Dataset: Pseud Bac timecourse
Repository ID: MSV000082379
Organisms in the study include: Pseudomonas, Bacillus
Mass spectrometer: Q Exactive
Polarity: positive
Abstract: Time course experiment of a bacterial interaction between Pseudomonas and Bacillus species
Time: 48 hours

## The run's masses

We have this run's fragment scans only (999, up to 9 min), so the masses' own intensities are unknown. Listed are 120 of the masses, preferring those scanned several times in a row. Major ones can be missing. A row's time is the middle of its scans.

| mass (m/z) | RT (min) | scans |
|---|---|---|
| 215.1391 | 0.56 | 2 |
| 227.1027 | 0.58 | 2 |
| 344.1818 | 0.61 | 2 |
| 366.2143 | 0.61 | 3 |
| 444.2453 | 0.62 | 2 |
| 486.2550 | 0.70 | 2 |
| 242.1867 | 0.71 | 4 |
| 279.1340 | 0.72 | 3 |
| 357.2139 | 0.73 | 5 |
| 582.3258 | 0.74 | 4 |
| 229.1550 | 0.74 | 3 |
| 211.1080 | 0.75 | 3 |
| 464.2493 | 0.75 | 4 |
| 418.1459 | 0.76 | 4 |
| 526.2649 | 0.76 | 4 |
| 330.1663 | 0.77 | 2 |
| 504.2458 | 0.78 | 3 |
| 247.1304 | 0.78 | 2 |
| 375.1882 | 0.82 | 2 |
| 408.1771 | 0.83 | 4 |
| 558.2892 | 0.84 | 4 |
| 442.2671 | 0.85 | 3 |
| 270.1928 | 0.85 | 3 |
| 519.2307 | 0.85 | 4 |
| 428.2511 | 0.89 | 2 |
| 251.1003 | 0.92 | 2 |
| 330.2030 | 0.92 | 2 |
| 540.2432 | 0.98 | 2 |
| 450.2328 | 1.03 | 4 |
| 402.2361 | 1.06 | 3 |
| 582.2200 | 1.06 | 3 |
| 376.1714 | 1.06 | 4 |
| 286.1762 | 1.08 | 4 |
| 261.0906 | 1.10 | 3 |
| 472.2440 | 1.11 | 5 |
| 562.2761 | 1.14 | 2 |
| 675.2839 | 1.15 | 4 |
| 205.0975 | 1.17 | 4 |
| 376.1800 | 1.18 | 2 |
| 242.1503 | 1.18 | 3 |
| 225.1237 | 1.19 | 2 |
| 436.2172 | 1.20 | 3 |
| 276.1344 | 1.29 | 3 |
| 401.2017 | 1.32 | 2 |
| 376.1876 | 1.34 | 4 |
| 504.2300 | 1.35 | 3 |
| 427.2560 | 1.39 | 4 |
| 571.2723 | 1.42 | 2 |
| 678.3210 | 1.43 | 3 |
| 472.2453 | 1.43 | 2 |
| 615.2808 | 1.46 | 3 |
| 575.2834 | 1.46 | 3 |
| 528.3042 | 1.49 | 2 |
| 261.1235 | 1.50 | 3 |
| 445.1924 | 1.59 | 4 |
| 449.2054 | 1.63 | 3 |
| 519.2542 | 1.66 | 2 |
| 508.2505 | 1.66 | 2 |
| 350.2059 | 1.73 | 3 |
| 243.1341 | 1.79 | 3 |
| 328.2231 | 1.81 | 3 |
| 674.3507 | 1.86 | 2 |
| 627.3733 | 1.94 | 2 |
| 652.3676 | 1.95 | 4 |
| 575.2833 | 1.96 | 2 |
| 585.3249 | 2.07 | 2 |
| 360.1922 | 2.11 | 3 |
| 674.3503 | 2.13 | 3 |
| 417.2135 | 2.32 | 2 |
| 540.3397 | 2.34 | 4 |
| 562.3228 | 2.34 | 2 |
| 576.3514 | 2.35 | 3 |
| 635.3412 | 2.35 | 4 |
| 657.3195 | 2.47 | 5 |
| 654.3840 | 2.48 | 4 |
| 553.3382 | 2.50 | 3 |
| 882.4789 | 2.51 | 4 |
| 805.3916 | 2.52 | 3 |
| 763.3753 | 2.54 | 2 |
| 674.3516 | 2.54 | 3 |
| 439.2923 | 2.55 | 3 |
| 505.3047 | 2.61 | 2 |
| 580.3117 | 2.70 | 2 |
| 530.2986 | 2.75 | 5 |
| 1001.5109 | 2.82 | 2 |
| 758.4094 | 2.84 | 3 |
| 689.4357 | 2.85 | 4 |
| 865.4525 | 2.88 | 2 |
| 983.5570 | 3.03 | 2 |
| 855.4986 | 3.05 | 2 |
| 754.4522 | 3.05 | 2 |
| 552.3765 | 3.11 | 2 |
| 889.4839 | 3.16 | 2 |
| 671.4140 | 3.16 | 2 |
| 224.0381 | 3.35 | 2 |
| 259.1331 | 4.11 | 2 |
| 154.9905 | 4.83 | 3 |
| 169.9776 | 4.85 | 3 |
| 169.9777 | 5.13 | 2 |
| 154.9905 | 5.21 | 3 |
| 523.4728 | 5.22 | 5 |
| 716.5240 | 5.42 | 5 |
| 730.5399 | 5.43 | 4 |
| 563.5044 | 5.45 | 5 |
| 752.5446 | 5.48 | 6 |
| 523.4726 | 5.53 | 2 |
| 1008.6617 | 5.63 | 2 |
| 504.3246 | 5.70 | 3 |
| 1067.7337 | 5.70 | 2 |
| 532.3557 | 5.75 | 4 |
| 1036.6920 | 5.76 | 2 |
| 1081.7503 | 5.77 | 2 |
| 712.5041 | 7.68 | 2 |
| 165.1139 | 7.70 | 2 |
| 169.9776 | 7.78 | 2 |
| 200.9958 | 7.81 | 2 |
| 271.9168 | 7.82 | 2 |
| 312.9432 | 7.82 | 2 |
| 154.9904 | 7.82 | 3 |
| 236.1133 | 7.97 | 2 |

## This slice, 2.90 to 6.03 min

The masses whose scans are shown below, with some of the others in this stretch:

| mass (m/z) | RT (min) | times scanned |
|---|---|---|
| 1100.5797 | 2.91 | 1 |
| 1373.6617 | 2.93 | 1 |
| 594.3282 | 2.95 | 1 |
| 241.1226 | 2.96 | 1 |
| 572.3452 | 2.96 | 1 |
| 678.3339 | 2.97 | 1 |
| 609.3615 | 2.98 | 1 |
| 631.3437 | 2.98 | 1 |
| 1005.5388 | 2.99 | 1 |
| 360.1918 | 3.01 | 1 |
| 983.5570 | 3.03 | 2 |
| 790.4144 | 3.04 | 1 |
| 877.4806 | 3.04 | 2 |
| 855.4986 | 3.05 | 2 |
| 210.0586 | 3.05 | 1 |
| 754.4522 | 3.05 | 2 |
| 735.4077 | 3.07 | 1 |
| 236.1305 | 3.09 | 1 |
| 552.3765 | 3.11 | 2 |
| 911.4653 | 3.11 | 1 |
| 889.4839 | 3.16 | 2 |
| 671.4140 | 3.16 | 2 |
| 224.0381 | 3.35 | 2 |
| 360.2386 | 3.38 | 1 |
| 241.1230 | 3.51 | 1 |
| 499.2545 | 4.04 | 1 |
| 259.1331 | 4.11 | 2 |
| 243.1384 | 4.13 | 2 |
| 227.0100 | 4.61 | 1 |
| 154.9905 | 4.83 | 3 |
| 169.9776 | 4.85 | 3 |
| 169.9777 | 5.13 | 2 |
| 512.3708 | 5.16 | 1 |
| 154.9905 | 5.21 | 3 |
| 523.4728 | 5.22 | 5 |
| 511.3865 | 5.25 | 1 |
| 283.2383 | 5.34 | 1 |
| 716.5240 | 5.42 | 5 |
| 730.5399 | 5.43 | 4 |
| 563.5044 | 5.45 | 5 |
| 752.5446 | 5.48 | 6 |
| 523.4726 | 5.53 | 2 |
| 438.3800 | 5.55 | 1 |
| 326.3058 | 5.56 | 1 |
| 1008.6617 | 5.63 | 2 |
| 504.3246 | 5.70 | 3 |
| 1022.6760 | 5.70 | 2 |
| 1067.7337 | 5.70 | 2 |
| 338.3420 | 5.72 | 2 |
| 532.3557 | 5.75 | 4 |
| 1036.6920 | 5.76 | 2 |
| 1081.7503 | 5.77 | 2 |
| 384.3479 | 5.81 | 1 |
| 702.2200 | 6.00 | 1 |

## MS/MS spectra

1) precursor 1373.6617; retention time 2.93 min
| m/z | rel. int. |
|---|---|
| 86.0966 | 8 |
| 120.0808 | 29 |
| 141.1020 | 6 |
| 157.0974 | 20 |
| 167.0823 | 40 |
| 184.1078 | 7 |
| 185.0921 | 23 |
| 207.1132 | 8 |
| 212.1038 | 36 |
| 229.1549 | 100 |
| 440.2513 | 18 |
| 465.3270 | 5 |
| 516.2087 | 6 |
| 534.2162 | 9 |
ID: Small ions: 157.0974 C7H13N2O2+, 120.0808 C8H10N+, 86.0966 C5H12N+. Often a marker: 120.0808 (phenylalanine immonium); isomers are possible.

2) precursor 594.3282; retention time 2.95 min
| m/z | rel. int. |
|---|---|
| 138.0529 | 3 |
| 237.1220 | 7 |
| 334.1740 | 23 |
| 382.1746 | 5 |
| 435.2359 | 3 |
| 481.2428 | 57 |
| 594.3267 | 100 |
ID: [M+Na]+ of C30H45N5O6; a weak lead is CC(C)CC(NC(=O)C(Cc1ccccc1)NC(=O)C1CCCN1C(=O)C1CCCN1C(=O)C(N)C(C)C)C(=O)O or something close to it.
Fragment ions: m/z 138.0529 C5H9NNaO2+; m/z 334.1740 C15H25N3NaO4+; m/z 382.1746 C19H25N3NaO4+; m/z 435.2359 C23H32N4NaO3+; m/z 481.2428 C24H34N4NaO5+; m/z 594.3267 C30H45N5NaO6+ (precursor)
Structure candidates for C30H45N5O6 [M+Na]+, most likely first: CC(C)CC(NC(=O)C(Cc1ccccc1)NC(=O)C1CCCN1C(=O)C1CCCN1C(=O)C(N)C(C)C)C(=O)O: 37%; CCC(C)C(NC(=O)C(Cc1ccccc1)NC(=O)C1CCCN1C(=O)C1CCCN1C(=O)C(N)C(C)C)C(=O)O (in silico): 7%; not listed: 56%

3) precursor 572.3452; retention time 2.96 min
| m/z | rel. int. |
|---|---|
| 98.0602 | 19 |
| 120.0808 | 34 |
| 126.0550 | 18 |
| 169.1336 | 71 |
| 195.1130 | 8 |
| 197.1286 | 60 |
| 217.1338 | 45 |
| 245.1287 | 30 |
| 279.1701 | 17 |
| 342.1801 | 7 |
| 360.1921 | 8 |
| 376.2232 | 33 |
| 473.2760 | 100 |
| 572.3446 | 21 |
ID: Elutes with scan 2, and the two masses fit one molecule, C30H45N5O6, as [M+Na]+ there and [M+H]+ here. [M+H]+ of C30H45N5O6; a weak lead is CC(C)CC(NC(=O)C(Cc1ccccc1)NC(=O)C1CCCN1C(=O)C1CCCN1C(=O)C(N)C(C)C)C(=O)O or something close to it.
Fragment ions: m/z 98.0602 C5H8NO+; m/z 120.0808 C8H10N+; m/z 126.0550 C6H8NO2+; m/z 169.1336 C9H17N2O+; m/z 195.1130 C10H15N2O2+; m/z 197.1286 C10H17N2O2+; m/z 217.1338 C13H17N2O+; m/z 245.1287 C14H17N2O2+; m/z 279.1701 C15H23N2O3+; m/z 342.1801 C19H24N3O3+; m/z 360.1921 C19H26N3O4+; m/z 376.2232 C20H30N3O4+; m/z 473.2760 C25H37N4O5+ loss of C5H9NO; m/z 572.3446 C30H46N5O6+ (precursor)

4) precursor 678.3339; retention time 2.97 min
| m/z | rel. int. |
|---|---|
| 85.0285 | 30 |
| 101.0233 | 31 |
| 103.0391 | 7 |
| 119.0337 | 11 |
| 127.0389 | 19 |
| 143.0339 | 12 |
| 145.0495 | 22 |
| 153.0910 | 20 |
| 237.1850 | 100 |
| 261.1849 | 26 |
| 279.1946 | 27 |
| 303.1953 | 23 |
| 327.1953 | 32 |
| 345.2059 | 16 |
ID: Tentative formulas, best first: C31H52NO15+ 0.74. The first would be C31H48O15 as [M+NH4]+. Under C31H52NO15+: assigned ions: 345.2059 C21H29O4+, 327.1953 C21H27O3+, 303.1953 C19H27O3+, 279.1946 C17H27O3+, 261.1849 C17H25O2+, 237.1850 C15H25O2+, 153.0910 C9H13O2+, 145.0495 C6H9O4+, 143.0339 C6H7O4+, 127.0389 C6H7O3+, 119.0337 C4H7O4+, 103.0391 C4H7O3+, 101.0233 C4H5O3+, 85.0285 C4H5O2+.

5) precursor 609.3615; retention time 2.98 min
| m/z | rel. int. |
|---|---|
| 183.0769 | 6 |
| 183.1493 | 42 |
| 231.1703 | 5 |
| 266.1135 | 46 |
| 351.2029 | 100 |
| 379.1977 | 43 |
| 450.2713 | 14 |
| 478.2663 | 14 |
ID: Likely formula C29H48N6O8 ([M+H]+, ion C29H49N6O8+).
Fragment ions: m/z 183.0769 C8H11N2O3+; m/z 183.1493 C10H19N2O+; m/z 231.1703 C11H23N2O3+; m/z 266.1135 C12H16N3O4+; m/z 379.1977 C18H27N4O5+; m/z 450.2713 C22H36N5O5+; m/z 478.2663 C23H36N5O6+

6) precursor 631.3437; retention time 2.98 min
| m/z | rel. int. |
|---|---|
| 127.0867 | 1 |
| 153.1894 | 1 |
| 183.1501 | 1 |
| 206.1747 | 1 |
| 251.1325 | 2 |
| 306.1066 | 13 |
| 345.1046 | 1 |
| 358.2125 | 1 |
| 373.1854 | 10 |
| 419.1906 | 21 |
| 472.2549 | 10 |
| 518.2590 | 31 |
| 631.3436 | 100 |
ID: Elutes with scan 5, and together they fit one molecule, C29H48N6O8, as [M+H]+ there and [M+Na]+ here. The ion is then C29H48N6NaO8+.
Fragment ions: m/z 127.0867 C6H11N2O+; m/z 183.1501 C10H19N2O+; m/z 206.1747 C10H24NO3+; m/z 306.1066 C12H17N3NaO5+; m/z 358.2125 C20H28N3O3+; m/z 518.2590 C23H37N5NaO7+; m/z 631.3436 C29H48N6NaO8+ (precursor)

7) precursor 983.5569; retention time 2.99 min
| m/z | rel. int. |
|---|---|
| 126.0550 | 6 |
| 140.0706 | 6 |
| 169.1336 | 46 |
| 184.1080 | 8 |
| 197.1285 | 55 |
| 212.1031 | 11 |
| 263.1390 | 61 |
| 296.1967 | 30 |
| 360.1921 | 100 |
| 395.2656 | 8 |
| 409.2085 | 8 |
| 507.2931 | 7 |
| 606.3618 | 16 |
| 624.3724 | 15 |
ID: Likely formula C48H74N10O12 ([M+H]+, ion C48H75N10O12+). Class: Polypeptides.
Fragment ions: m/z 126.0550 C6H8NO2+; m/z 140.0706 C7H10NO2+; m/z 169.1336 C9H17N2O+; m/z 184.1080 C8H14N3O2+; m/z 197.1285 C10H17N2O2+; m/z 212.1031 C9H14N3O3+; m/z 263.1390 C14H19N2O3+; m/z 296.1967 C15H26N3O3+

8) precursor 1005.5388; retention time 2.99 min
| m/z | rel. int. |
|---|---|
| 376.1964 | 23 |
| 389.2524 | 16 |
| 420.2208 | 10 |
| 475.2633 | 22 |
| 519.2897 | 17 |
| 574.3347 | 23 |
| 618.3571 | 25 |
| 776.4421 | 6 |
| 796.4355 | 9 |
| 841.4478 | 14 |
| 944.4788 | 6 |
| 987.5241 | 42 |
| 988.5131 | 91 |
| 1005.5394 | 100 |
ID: Elutes with scan 7, and together they fit one molecule, C48H74N10O12, as [M+H]+ there and [M+Na]+ here. That would make the ion C48H74N10NaO12+.
Fragment ions: m/z 944.4788 C47H67N7NaO12+ loss of CH7N3; m/z 987.5241 C48H72N10NaO11+ loss of H2O; m/z 988.5131 C48H71N9NaO12+ loss of NH3; m/z 1005.5394 C48H74N10NaO12+ (precursor)

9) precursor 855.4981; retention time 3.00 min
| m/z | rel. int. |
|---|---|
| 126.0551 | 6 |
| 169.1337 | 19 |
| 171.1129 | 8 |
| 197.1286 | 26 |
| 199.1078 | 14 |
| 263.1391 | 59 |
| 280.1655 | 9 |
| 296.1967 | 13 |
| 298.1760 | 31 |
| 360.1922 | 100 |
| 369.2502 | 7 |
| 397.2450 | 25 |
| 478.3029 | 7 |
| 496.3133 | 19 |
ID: [M+H]+ of C43H66N8O10; a weak lead is CC(C)C(NC(=O)C(NC(=O)C1CCCN1C(=O)C(N)C(C)O)C(C)C)C(=O)NC(C(=O)N1CCCC1C(=O)N1CCCC1C(=O)NC(Cc1ccccc1)C(=O)O)C(C)C or something close to it.
Fragment ions: m/z 126.0551 C6H8NO2+; m/z 169.1337 C9H17N2O+; m/z 171.1129 C8H15N2O2+; m/z 197.1286 C10H17N2O2+; m/z 199.1078 C9H15N2O3+; m/z 263.1391 C14H19N2O3+; m/z 280.1655 C14H22N3O3+; m/z 296.1967 C15H26N3O3+; m/z 298.1760 C14H24N3O4+

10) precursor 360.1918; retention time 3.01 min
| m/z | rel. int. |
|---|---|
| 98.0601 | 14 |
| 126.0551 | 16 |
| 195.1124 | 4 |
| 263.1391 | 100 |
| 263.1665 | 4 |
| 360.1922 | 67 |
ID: [M+H]+ of C19H25N3O4; a weak lead is Pro-Pro-Phe, O=C(O)C(Cc1ccccc1)NC(=O)C1CCCN1C(=O)C1CCCN1 or something close to it. Class: Polypeptides.
Fragment ions: m/z 98.0601 C5H8NO+; m/z 126.0551 C6H8NO2+; m/z 195.1124 C10H15N2O2+; m/z 263.1391 C14H19N2O3+ loss of C5H7NO; m/z 360.1922 C19H26N3O4+ (precursor)
Structure candidates for C19H25N3O4 [M+H]+, most likely first: Pro-Pro-Phe, O=C(O)C(Cc1ccccc1)NC(=O)C1CCCN1C(=O)C1CCCN1: 33%; Pro-Phe-Pro, O=C(NC(Cc1ccccc1)C(=O)N1CCCC1C(=O)O)C1CCCN1: 9%; not listed: 58%

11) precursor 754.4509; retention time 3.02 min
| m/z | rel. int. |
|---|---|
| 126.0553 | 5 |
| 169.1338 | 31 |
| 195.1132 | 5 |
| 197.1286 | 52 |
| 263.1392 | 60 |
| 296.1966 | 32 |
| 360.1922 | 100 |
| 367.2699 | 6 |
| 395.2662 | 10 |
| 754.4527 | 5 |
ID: Likely formula C39H59N7O8 ([M+H]+, ion C39H60N7O8+).
Fragment ions: m/z 126.0553 C6H8NO2+; m/z 169.1338 C9H17N2O+; m/z 195.1132 C10H15N2O2+; m/z 197.1286 C10H17N2O2+; m/z 263.1392 C14H19N2O3+; m/z 296.1966 C15H26N3O3+; m/z 395.2662 C20H35N4O4+; m/z 754.4527 C39H60N7O8+ (precursor)
Structure candidates for C39H59N7O8 [M+H]+, most likely first: CC(C)C(N)C(=O)N1CCCC1C(=O)NC(C(=O)NC(C(=O)N1CCCC1C(=O)N1CCCC1C(=O)NC(Cc1ccccc1)C(=O)O)C(C)C)C(C)C (in silico): 12%; not listed: 88%

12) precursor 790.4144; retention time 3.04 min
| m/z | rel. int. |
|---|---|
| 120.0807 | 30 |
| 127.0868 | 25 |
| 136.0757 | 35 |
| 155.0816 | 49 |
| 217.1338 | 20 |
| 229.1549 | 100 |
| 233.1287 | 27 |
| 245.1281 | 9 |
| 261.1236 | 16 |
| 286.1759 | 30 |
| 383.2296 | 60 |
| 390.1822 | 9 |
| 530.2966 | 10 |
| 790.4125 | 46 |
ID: Likely CCC(C)C(NC(=O)C1CCCN1C(=O)CNC(=O)C1CCCN1C(=O)C(Cc1ccccc1)NC(=O)C1CCCN1C(=O)C(N)Cc1ccc(O)cc1)C(=O)O or a close isomer (C41H55N7O9, [M+H]+).
Fragment ions: m/z 120.0807 C8H10N+; m/z 127.0868 C6H11N2O+; m/z 136.0757 C8H10NO+; m/z 155.0816 C7H11N2O2+; m/z 217.1338 C13H17N2O+; m/z 229.1549 C11H21N2O3+; m/z 233.1287 C13H17N2O2+; m/z 245.1281 C14H17N2O2+; m/z 261.1236 C14H17N2O3+; m/z 286.1759 C13H24N3O4+; m/z 390.1822 C23H24N3O3+; m/z 530.2966 C27H40N5O6+; m/z 790.4125 C41H56N7O9+ (precursor)

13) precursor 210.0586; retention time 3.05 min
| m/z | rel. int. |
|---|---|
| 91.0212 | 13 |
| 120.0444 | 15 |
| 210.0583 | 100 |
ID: Tentatively Aerugine, OCC1CSC(c2ccccc2O)=N1 (C10H11NO2S, [M+H]+). Class: Phenols.
Fragment ions: m/z 91.0212 C3H7OS+; m/z 120.0444 C7H6NO+ loss of C3H6OS; m/z 210.0583 C10H12NO2S+ (precursor)
Structure candidates for C10H11NO2S [M+H]+, most likely first: Aerugine, OCC1CSC(c2ccccc2O)=N1: 61%; not listed: 39%

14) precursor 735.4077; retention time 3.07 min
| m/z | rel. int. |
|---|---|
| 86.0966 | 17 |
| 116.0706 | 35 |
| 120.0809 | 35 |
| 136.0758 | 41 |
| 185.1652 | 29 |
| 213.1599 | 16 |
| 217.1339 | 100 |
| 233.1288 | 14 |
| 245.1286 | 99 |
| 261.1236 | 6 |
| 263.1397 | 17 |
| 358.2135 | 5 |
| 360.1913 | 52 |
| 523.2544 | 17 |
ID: [M+H]+ of C39H54N6O8; a weak lead is CC(C)CC(N)C(=O)NC(C(=O)NC(Cc1ccc(O)cc1)C(=O)N1CCCC1C(=O)NC(Cc1ccccc1)C(=O)N1CCCC1C(=O)O)C(C)C or something close to it.
Fragment ions: m/z 86.0966 C5H12N+; m/z 116.0706 C5H10NO2+; m/z 120.0809 C8H10N+; m/z 136.0758 C8H10NO+; m/z 185.1652 C10H21N2O+; m/z 213.1599 C11H21N2O2+; m/z 217.1339 C13H17N2O+; m/z 233.1288 C13H17N2O2+; m/z 245.1286 C14H17N2O2+; m/z 261.1236 C14H17N2O3+; m/z 263.1397 C14H19N2O3+; m/z 358.2135 C20H28N3O3+; m/z 360.1913 C19H26N3O4+; m/z 523.2544 C28H35N4O6+

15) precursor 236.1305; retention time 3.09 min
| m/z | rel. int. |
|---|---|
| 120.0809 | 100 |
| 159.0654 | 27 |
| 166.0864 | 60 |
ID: Likely formula C13H17NO3 ([M+H]+, ion C13H18NO3+). Class: Carboxylic acids and derivatives.
Fragment ions: m/z 120.0809 C8H10N+; m/z 166.0864 C9H12NO2+ loss of C4H6O
Structure candidates for C13H17NO3 [M+H]+, most likely first: 2-(2-methylpropanoylamino)-3-phenylpropanoic acid, CC(C)C(=O)NC(Cc1ccccc1)C(=O)O: 11%; Phe-C4:0, CCCC(=O)NC(Cc1ccccc1)C(=O)O: 6%; not listed: 83%

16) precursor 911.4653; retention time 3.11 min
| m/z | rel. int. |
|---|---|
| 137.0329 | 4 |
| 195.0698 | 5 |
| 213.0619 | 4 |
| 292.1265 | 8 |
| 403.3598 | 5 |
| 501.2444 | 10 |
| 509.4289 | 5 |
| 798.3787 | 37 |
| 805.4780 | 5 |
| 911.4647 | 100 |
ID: [M+Na]+ of C46H64N8O10; a weak lead is CCC(C)C(NC(=O)C1CCCN1C(=O)CNC(=O)C1CCCN1C(=O)C(Cc1ccccc1)NC(=O)C1CCCN1C(=O)C(Cc1ccc(O)cc1)NC(=O)C(N)C(C)C)C(=O)O or something close to it. A better scan would help confirm this.
Fragment ions: m/z 798.3787 C40H53N7NaO9+; m/z 911.4647 C46H64N8NaO10+ (precursor)

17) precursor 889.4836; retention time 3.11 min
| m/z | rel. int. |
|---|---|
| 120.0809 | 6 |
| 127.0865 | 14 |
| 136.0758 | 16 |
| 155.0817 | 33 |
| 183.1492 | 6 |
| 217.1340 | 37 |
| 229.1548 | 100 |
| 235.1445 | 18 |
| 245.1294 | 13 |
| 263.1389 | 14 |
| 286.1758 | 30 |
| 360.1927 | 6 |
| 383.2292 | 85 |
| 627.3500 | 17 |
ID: Comes out with scan 16, and the two masses fit one molecule, C46H64N8O10, as [M+Na]+ there and [M+H]+ here. [M+H]+ of C46H64N8O10; a weak lead is CCC(C)C(NC(=O)C1CCCN1C(=O)CNC(=O)C1CCCN1C(=O)C(Cc1ccccc1)NC(=O)C1CCCN1C(=O)C(Cc1ccc(O)cc1)NC(=O)C(N)C(C)C)C(=O)O or something close to it. Class: Carboxylic acids and derivatives.
Fragment ions: m/z 120.0809 C8H10N+; m/z 127.0865 C6H11N2O+; m/z 136.0758 C8H10NO+; m/z 155.0817 C7H11N2O2+; m/z 183.1492 C10H19N2O+; m/z 217.1340 C13H17N2O+; m/z 229.1548 C11H21N2O3+; m/z 235.1445 C13H19N2O2+; m/z 245.1294 C14H17N2O2+; m/z 263.1389 C14H19N2O3+; m/z 286.1758 C13H24N3O4+
Structure candidates for C46H64N8O10 [M+H]+, most likely first: CCC(C)C(NC(=O)C1CCCN1C(=O)CNC(=O)C1CCCN1C(=O)C(Cc1ccccc1)NC(=O)C1CCCN1C(=O)C(Cc1ccc(O)cc1)NC(=O)C(N)C(C)C)C(=O)O: 37%; CCC(C)C(NC(=O)C1CCCN1C(=O)CNC(=O)C1CCCN1C(=O)C(Cc1ccccc1)NC(=O)C1CCCN1C(=O)C(NC(=O)C(N)Cc1ccc(O)cc1)C(C)C)C(=O)O (in silico): 3%; not listed: 60%

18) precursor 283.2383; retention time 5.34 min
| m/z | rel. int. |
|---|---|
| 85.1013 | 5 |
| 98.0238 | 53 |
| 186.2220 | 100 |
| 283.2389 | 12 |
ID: Likely formula C16H30N2O2 ([M+H]+, ion C16H31N2O2+).
Fragment ions: m/z 85.1013 C6H13+; m/z 98.0238 C4H4NO2+; m/z 186.2220 C12H28N+ loss of C4H3NO2; m/z 283.2389 C16H31N2O2+ (precursor)

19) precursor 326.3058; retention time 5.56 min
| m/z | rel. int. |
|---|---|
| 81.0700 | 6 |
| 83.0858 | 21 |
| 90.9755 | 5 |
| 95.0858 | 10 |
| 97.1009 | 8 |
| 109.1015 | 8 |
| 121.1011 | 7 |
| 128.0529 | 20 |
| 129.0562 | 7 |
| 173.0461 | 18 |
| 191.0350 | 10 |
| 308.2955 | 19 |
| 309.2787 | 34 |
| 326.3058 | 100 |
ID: Probably NAE 18:1, C20H39NO2, as [M+H]+.
Fragment ions: m/z 81.0700 C6H9+; m/z 83.0858 C6H11+; m/z 95.0858 C7H11+; m/z 97.1009 C7H13+; m/z 109.1015 C8H13+; m/z 121.1011 C9H13+; m/z 308.2955 C20H38NO+ loss of H2O; m/z 309.2787 C20H37O2+ loss of NH3; m/z 326.3058 C20H40NO2+ (precursor)

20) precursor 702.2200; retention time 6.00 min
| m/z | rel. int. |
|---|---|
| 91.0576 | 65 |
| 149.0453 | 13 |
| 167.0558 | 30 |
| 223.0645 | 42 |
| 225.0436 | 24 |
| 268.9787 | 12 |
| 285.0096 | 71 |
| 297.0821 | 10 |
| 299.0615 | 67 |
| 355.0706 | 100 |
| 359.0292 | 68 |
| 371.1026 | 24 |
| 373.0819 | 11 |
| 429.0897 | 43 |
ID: Likely siloxane background ion.

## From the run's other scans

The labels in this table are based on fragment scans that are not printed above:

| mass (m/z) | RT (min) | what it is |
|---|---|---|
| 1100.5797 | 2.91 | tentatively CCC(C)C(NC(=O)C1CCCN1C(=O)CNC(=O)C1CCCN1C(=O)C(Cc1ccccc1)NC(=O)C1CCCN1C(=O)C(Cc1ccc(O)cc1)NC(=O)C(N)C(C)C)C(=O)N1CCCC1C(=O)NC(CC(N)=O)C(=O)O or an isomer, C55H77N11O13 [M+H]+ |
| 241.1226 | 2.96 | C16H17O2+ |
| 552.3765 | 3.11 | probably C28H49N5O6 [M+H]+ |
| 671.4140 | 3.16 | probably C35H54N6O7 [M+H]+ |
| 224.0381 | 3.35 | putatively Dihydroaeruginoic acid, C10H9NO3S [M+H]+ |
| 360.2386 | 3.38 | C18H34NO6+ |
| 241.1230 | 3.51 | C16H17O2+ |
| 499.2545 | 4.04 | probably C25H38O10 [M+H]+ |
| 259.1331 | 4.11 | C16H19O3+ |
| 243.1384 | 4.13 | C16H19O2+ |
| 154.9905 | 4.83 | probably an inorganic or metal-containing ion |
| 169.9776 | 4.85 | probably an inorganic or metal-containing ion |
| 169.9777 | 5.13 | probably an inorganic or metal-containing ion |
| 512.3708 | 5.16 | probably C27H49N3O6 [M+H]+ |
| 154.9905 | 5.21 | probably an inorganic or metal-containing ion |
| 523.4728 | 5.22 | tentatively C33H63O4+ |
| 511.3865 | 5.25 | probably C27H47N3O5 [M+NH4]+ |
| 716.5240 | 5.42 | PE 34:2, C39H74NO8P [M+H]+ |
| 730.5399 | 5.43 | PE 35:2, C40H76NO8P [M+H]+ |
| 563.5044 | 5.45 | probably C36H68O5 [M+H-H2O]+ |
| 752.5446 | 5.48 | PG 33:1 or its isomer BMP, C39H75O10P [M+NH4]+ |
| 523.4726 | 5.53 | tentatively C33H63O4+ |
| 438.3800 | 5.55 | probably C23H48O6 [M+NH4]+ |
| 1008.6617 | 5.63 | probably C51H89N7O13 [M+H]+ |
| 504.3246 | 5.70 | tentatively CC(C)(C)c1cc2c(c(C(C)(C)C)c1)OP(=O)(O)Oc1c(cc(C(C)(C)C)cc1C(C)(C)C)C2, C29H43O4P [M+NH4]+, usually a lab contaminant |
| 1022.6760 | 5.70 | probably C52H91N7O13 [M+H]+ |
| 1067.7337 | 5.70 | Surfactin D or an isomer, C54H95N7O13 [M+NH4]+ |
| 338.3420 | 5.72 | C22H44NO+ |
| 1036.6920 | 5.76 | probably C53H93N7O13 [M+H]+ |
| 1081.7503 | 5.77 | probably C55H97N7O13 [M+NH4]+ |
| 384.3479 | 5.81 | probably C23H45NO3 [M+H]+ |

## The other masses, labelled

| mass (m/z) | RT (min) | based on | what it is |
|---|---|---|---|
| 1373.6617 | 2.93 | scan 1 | unassigned |
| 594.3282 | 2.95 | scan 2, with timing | probably [M+Na]+ of the molecule that gives 572.3452 (C30H45N5O6) |
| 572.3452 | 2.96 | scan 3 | tentatively CC(C)CC(NC(=O)C(Cc1ccccc1)NC(=O)C1CCCN1C(=O)C1CCCN1C(=O)C(N)C(C)C)C(=O)O or an isomer, C30H45N5O6 [M+H]+ |
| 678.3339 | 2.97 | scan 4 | unassigned |
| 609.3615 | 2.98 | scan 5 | probably C29H48N6O8 [M+H]+ |
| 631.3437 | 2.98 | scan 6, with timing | probably [M+Na]+ of the molecule that gives 609.3615 (C29H48N6O8) |
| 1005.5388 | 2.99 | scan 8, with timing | probably [M+Na]+ of the molecule that gives 983.5570 (C48H74N10O12) |
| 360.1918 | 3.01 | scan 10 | tentatively Pro-Pro-Phe or an isomer, C19H25N3O4 [M+H]+ |
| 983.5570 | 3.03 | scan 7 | probably C48H74N10O12 [M+H]+ |
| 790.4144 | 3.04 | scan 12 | likely CCC(C)C(NC(=O)C1CCCN1C(=O)CNC(=O)C1CCCN1C(=O)C(Cc1ccccc1)NC(=O)C1CCCN1C(=O)C(N)Cc1ccc(O)cc1)C(=O)O or an isomer, C41H55N7O9 [M+H]+ |
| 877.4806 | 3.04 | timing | probably [M+Na]+ of the molecule that gives 855.4986 (C43H66N8O10) |
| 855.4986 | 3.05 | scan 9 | tentatively CC(C)C(NC(=O)C(NC(=O)C1CCCN1C(=O)C(N)C(C)O)C(C)C)C(=O)NC(C(=O)N1CCCC1C(=O)N1CCCC1C(=O)NC(Cc1ccccc1)C(=O)O)C(C)C or an isomer, C43H66N8O10 [M+H]+ |
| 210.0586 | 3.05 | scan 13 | tentatively Aerugine, C10H11NO2S [M+H]+ |
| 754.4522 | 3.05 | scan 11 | probably C39H59N7O8 [M+H]+ |
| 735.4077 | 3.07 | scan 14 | tentatively CC(C)CC(N)C(=O)NC(C(=O)NC(Cc1ccc(O)cc1)C(=O)N1CCCC1C(=O)NC(Cc1ccccc1)C(=O)N1CCCC1C(=O)O)C(C)C or an isomer, C39H54N6O8 [M+H]+ |
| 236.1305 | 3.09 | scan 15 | probably C13H17NO3 [M+H]+ |
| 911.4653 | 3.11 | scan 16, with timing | probably [M+Na]+ of the molecule that gives 889.4839 (C46H64N8O10) |
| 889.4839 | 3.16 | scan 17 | tentatively CCC(C)C(NC(=O)C1CCCN1C(=O)CNC(=O)C1CCCN1C(=O)C(Cc1ccccc1)NC(=O)C1CCCN1C(=O)C(Cc1ccc(O)cc1)NC(=O)C(N)C(C)C)C(=O)O or an isomer, C46H64N8O10 [M+H]+ |
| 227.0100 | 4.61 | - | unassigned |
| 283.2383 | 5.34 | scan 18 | probably C16H30N2O2 [M+H]+ |
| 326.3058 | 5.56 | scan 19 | likely NAE 18:1, C20H39NO2 [M+H]+ |
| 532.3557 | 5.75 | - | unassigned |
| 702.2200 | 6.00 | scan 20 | probably a siloxane background ion |

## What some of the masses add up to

- At 2.96 min, 2 masses probably come from one molecule, tentatively CC(C)CC(NC(=O)C(Cc1ccccc1)NC(=O)C1CCCN1C(=O)C1CCCN1C(=O)C(N)C(C)C)C(=O)O or an isomer (C30H45N5O6): 572.3452 [M+H]+ and 594.3282 [M+Na]+.
- At 2.98 min, 2 masses probably come from one molecule, C29H48N6O8: 609.3615 [M+H]+ and 631.3437 [M+Na]+.
- At 3.03 min, 2 masses probably come from one molecule, C48H74N10O12: 983.5570 [M+H]+ and 1005.5388 [M+Na]+.
- At 3.05 min, 2 masses probably come from one molecule, tentatively CC(C)C(NC(=O)C(NC(=O)C1CCCN1C(=O)C(N)C(C)O)C(C)C)C(=O)NC(C(=O)N1CCCC1C(=O)N1CCCC1C(=O)NC(Cc1ccccc1)C(=O)O)C(C)C or an isomer (C43H66N8O10): 855.4986 [M+H]+ and 877.4806 [M+Na]+.
- At 3.16 min, 2 masses probably come from one molecule, tentatively CCC(C)C(NC(=O)C1CCCN1C(=O)CNC(=O)C1CCCN1C(=O)C(Cc1ccccc1)NC(=O)C1CCCN1C(=O)C(Cc1ccc(O)cc1)NC(=O)C(N)C(C)C)C(=O)O or an isomer (C46H64N8O10): 889.4839 [M+H]+ and 911.4653 [M+Na]+.